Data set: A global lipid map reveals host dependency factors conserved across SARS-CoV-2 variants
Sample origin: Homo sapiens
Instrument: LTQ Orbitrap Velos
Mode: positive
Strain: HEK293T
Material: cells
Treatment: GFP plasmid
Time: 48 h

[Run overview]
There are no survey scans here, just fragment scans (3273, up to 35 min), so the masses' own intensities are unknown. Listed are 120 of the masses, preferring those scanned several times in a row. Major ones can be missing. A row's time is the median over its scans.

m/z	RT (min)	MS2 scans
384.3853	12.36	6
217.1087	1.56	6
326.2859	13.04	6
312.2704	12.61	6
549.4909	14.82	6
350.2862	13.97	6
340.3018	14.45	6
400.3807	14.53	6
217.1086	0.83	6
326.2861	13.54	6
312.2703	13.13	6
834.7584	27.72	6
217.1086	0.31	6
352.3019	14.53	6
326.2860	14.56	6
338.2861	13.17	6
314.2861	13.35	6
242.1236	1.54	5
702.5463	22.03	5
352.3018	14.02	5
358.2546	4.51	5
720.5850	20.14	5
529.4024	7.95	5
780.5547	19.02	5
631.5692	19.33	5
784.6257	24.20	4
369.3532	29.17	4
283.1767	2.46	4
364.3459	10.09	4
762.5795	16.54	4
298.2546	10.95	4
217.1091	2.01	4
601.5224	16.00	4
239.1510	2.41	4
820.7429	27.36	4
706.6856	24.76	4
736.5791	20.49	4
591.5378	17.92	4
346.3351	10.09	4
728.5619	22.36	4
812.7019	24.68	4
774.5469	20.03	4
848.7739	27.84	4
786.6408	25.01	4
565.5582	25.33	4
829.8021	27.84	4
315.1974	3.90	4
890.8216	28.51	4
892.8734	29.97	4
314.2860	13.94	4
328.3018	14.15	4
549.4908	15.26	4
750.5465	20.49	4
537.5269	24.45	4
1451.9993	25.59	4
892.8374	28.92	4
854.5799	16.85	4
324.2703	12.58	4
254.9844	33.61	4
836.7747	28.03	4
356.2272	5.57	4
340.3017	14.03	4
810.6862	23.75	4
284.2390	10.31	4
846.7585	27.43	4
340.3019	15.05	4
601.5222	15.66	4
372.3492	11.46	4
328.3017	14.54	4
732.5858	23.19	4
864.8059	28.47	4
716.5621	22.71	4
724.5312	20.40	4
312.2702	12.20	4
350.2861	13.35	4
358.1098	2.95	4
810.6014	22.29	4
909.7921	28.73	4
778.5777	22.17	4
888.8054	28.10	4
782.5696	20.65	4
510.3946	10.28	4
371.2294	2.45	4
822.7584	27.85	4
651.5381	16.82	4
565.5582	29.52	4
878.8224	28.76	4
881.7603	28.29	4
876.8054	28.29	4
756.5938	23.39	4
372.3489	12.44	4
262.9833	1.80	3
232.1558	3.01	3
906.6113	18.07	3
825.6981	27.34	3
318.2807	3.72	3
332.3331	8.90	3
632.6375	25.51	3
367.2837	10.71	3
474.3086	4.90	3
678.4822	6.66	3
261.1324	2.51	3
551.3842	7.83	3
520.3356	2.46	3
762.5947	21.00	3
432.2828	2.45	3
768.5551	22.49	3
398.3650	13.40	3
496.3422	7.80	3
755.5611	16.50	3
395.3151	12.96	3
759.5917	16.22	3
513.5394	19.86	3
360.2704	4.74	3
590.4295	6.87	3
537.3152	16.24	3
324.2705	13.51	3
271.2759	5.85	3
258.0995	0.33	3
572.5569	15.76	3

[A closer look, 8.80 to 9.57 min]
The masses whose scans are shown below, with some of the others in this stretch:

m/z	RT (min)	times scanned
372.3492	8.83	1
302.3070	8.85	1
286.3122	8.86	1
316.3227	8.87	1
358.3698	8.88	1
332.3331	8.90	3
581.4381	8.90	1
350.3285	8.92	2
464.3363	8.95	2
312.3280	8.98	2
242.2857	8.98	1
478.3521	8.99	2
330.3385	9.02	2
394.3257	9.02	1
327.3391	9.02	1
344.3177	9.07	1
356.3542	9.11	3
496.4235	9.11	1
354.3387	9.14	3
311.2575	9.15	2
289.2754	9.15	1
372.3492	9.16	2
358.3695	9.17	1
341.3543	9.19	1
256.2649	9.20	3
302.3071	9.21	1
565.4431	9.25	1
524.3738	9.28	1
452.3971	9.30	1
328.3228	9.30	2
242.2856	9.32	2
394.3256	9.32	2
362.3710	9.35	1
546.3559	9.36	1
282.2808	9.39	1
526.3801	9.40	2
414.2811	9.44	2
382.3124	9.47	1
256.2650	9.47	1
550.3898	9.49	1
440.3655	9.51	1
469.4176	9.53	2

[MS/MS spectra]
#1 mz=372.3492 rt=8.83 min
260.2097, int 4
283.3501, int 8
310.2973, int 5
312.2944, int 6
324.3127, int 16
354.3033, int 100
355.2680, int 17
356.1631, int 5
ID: Ion formula probably C22H46NO3+. Some main peaks are unassigned, so the spectrum may be mixed.

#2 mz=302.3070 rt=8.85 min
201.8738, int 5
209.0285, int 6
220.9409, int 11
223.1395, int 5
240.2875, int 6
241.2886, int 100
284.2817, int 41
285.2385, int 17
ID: Composition C18H40NO2+; not identified further.

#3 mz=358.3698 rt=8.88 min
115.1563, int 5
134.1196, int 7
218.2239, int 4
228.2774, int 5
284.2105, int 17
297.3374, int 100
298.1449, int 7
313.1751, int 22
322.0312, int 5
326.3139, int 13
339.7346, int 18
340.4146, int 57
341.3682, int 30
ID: Ion formula probably C22H48NO2+.

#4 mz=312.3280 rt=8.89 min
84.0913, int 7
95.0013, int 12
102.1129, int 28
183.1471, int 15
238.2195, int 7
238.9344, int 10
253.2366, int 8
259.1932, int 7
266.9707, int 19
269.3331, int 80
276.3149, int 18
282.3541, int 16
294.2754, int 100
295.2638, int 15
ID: Composition C20H42NO+; not identified further. A better scan would help confirm this. Some main peaks are unassigned, so the spectrum may be mixed.

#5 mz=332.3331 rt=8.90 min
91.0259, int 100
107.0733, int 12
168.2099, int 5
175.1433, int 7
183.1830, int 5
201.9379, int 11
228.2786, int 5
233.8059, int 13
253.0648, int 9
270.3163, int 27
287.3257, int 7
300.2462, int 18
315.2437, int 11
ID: Ion formula probably C23H42N+. A better scan would help confirm this.

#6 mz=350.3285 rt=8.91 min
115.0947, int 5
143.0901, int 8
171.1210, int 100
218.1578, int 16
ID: Ion formula probably C19H44NO4+. The call may need more than this one scan. Some main peaks are unassigned, so the spectrum may be mixed.

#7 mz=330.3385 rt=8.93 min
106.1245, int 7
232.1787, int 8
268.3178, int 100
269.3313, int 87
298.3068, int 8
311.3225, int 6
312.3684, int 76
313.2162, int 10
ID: Ion formula probably C20H44NO2+. Some main peaks are unassigned, so the spectrum may be mixed.

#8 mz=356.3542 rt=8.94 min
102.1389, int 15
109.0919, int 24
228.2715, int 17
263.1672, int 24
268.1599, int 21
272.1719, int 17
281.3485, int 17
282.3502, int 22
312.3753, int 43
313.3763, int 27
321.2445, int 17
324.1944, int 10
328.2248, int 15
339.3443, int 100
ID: Ion formula probably C22H46NO2+.

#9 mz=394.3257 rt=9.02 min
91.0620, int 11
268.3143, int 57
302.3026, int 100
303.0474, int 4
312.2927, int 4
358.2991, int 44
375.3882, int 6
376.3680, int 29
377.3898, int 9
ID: Composition C25H45ClN+; not identified further. A better scan would help confirm this. Some main peaks are unassigned, so the spectrum may be mixed.

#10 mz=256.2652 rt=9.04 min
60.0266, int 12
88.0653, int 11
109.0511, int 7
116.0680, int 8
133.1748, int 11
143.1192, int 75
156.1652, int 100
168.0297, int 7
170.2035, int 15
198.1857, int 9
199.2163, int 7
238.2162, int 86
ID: Ion formula probably C16H34NO+. A better scan would help confirm this. Some main peaks are unassigned, so the spectrum may be mixed.

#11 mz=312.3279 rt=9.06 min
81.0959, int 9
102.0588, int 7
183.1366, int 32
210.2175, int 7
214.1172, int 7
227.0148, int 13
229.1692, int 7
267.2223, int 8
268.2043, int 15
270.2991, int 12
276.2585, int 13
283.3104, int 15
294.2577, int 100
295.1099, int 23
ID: Ion formula probably C20H42NO+. A better scan would help confirm this. Some main peaks are unassigned, so the spectrum may be mixed.

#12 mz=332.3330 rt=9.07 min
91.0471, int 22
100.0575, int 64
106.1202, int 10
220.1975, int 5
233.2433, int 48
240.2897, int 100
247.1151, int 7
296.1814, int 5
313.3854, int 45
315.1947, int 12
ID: Composition C23H42N+; not identified further. A better scan would help confirm this. Some main peaks are unassigned, so the spectrum may be mixed.

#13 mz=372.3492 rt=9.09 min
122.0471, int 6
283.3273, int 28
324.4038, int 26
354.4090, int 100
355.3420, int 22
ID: Ion formula probably C22H46NO3+. A better scan would help confirm this. Some main peaks are unassigned, so the spectrum may be mixed.

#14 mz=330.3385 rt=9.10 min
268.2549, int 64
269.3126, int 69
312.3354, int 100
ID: Ion formula probably C20H44NO2+. Some main peaks are unassigned, so the spectrum may be mixed.

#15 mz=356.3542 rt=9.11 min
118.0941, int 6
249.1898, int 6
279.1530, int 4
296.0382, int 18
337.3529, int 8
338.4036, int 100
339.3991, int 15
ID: Composition C22H46NO2+; not identified further. Some main peaks are unassigned, so the spectrum may be mixed.

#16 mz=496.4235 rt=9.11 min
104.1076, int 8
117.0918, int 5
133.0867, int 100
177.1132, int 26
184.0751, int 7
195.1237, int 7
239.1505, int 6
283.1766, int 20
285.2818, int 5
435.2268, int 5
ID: Tentatively 3,6,9,12,15,18-Hexaoxadotriacontan-1-ol, CCCCCCCCCCCCCCOCCOCCOCCOCCOCCOCCO or a related isomer (C26H54O7, [M+NH4]+). Estimated probability 0.50.
Structure candidates for C26H54O7 [M+NH4]+, most likely first:
0.41 3,6,9,12,15,18-Hexaoxadotriacontan-1-ol, CCCCCCCCCCCCCCOCCOCCOCCOCCOCCOCCO
0.07 CCCCCCCCCCCCC(C)OCCOCCOCCOCCOCCOCCO (in silico)
0.52 something else

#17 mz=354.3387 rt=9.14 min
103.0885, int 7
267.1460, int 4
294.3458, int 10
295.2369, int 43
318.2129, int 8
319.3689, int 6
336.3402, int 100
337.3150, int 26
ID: Ion formula probably C22H44NO2+. Some main peaks are unassigned, so the spectrum may be mixed.

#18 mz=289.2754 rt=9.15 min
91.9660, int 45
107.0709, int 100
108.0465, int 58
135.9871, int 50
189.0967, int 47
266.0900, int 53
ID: Ion formula probably C17H37O3+. A better scan would help confirm this.

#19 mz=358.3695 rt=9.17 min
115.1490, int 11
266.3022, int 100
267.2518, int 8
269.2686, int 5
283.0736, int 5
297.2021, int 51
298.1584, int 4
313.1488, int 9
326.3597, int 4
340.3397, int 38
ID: Ion formula probably C22H48NO2+. Some main peaks are unassigned, so the spectrum may be mixed.

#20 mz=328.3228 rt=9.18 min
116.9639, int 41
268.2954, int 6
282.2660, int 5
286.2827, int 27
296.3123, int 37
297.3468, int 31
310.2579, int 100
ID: Composition C20H42NO2+; not identified further. Some main peaks are unassigned, so the spectrum may be mixed.

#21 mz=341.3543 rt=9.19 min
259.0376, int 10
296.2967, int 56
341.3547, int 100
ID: Losses from the precursor: C2H7N to 296.2967. Tentatively N-[3-(dimethylamino)propyl]hexadecanamide, CCCCCCCCCCCCCCCC(=O)NCCCN(C)C or a related isomer (C21H44N2O, [M+H]+). Estimated probability 0.52.

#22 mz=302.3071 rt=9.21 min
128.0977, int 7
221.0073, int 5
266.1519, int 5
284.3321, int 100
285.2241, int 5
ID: Composition C18H40NO2+; not identified further. Some main peaks are unassigned, so the spectrum may be mixed.

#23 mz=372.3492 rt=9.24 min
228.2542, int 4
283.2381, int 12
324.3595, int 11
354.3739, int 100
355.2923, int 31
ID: Ion formula probably C22H46NO3+. Some main peaks are unassigned, so the spectrum may be mixed.

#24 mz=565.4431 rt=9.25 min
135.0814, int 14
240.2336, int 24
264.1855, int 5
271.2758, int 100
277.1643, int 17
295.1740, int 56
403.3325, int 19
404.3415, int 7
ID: Ranked ion formulas (unconfirmed): C33H61N2O3S+ 0.56. Top candidate: [M+H]+ of C33H60N2O3S. If C33H61N2O3S+: peaks explained: 295.1740 C17H27O2S+, 277.1643 C17H25OS+, 271.2758 C16H35N2O+, 240.2336 C15H30NO+, 135.0814 C9H11O+.

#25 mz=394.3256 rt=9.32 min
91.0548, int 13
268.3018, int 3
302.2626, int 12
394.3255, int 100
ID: Assigned product ions: 302.2626 C18H37ClN+, 268.3018 C18H38N+, 91.0548 C7H7+. C25H45ClN+; most likely C25H45ClN as [M]+. No structure assigned. Estimated probability 0.95.
Structure candidates for C25H45ClN [M]+, most likely first:
0.25 benzyl-(16-chlorohexadecyl)-dimethylazanium, C[N+](C)(CCCCCCCCCCCCCCCCCl)Cc1ccccc1
0.04 benzyl-(1-chlorohexadecyl)-dimethylazanium, CCCCCCCCCCCCCCCC(Cl)[N+](C)(C)Cc1ccccc1
0.04 CCCCCCCCCCCCCCC(Cl)C[N+](C)(C)Cc1ccccc1 (in silico)
0.04 CCCCCCCCCCCCCCCC[N+](C)(CCl)Cc1ccccc1 (in silico)
0.63 something else

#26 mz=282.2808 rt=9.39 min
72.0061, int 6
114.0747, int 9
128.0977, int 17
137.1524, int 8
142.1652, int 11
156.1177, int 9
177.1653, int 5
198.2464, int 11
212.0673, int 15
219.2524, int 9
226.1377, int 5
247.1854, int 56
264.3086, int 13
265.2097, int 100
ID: Ion formula probably C18H36NO+. Some main peaks are unassigned, so the spectrum may be mixed.

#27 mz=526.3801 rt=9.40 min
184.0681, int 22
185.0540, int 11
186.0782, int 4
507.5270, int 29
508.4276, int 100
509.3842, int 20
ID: Ion formula probably C26H55NO7P+. The selected precursor is its M+2 isotope peak.

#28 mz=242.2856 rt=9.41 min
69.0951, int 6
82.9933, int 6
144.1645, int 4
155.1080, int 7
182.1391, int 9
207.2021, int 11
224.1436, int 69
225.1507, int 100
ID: Composition C16H36N+; not identified further. Some main peaks are unassigned, so the spectrum may be mixed.

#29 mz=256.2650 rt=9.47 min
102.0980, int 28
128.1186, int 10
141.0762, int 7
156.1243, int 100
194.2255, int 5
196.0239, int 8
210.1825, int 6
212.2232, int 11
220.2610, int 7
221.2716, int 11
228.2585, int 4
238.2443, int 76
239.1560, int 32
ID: Ion formula probably C16H34NO+. A better scan would help confirm this. Some main peaks are unassigned, so the spectrum may be mixed.

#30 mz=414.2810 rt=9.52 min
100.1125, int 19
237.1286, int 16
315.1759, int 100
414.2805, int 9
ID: Assigned ions: 315.1759 C23H23O+, 100.1125 C6H14N+. C29H36NO+; most likely C29H35NO as [M+H]+. No structure assigned. Estimated probability 0.98.

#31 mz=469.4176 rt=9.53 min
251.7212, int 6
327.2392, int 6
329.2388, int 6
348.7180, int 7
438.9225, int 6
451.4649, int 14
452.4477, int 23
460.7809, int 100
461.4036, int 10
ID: Composition C31H53N2O+; not identified further. A better scan would help confirm this. Some main peaks are unassigned, so the spectrum may be mixed.

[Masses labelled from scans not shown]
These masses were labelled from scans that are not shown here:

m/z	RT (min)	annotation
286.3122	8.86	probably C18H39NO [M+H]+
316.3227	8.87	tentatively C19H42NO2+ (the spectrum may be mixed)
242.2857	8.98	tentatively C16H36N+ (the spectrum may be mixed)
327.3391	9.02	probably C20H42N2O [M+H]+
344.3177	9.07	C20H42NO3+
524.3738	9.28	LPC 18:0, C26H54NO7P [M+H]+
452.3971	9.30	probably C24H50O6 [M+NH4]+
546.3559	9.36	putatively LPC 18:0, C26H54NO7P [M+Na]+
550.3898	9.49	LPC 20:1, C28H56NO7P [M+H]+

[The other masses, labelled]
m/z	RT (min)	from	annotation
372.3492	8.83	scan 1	tentatively C22H46NO3+ (the spectrum may be mixed)
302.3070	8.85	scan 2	probably C18H40NO2+
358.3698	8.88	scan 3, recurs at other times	tentatively C22H48NO2+ (perhaps background, or a peak's tail)
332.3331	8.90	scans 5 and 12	tentatively C23H42N+
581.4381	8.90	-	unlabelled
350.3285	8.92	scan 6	tentatively C19H44NO4+ (the spectrum may be mixed)
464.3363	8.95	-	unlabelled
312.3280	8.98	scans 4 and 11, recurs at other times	probably C20H42NO+ (the spectrum may be mixed) (perhaps background, or a peak's tail)
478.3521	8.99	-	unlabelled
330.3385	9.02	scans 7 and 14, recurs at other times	tentatively C20H44NO2+ (the spectrum may be mixed) (perhaps background, or a peak's tail)
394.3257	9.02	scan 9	probably C25H45ClN+ (the spectrum may be mixed)
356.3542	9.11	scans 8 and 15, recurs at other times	tentatively C22H46NO2+ (perhaps background, or a peak's tail)
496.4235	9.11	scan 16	tentatively 3,6,9,12,15,18-Hexaoxadotriacontan-1-ol or an isomer, C26H54O7 [M+NH4]+, usually a lab contaminant
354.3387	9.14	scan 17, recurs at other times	tentatively C22H44NO2+ (the spectrum may be mixed) (perhaps background, or a peak's tail)
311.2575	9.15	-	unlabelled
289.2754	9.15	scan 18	tentatively C17H37O3+
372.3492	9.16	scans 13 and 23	tentatively C22H46NO3+ (the spectrum may be mixed)
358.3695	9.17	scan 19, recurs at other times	tentatively C22H48NO2+ (the spectrum may be mixed) (perhaps background, or a peak's tail)
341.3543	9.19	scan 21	tentatively N-[3-(dimethylamino)propyl]hexadecanamide or an isomer, C21H44N2O [M+H]+, usually a lab contaminant
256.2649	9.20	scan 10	tentatively C16H34NO+ (the spectrum may be mixed)
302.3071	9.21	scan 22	probably C18H40NO2+ (the spectrum may be mixed)
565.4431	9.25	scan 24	unlabelled
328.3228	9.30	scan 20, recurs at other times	probably C20H42NO2+ (the spectrum may be mixed) (perhaps background, or a peak's tail)
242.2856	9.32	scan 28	probably C16H36N+ (the spectrum may be mixed)
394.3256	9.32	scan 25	probably C25H45ClN [M]+
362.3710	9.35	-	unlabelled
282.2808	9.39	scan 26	tentatively C18H36NO+ (the spectrum may be mixed)
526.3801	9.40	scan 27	perhaps an isotope peak of C26H55NO7P+
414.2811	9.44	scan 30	probably C29H35NO [M+H]+
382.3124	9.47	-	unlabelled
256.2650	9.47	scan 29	tentatively C16H34NO+ (the spectrum may be mixed)
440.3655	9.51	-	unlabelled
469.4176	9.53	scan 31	probably C31H53N2O+ (the spectrum may be mixed)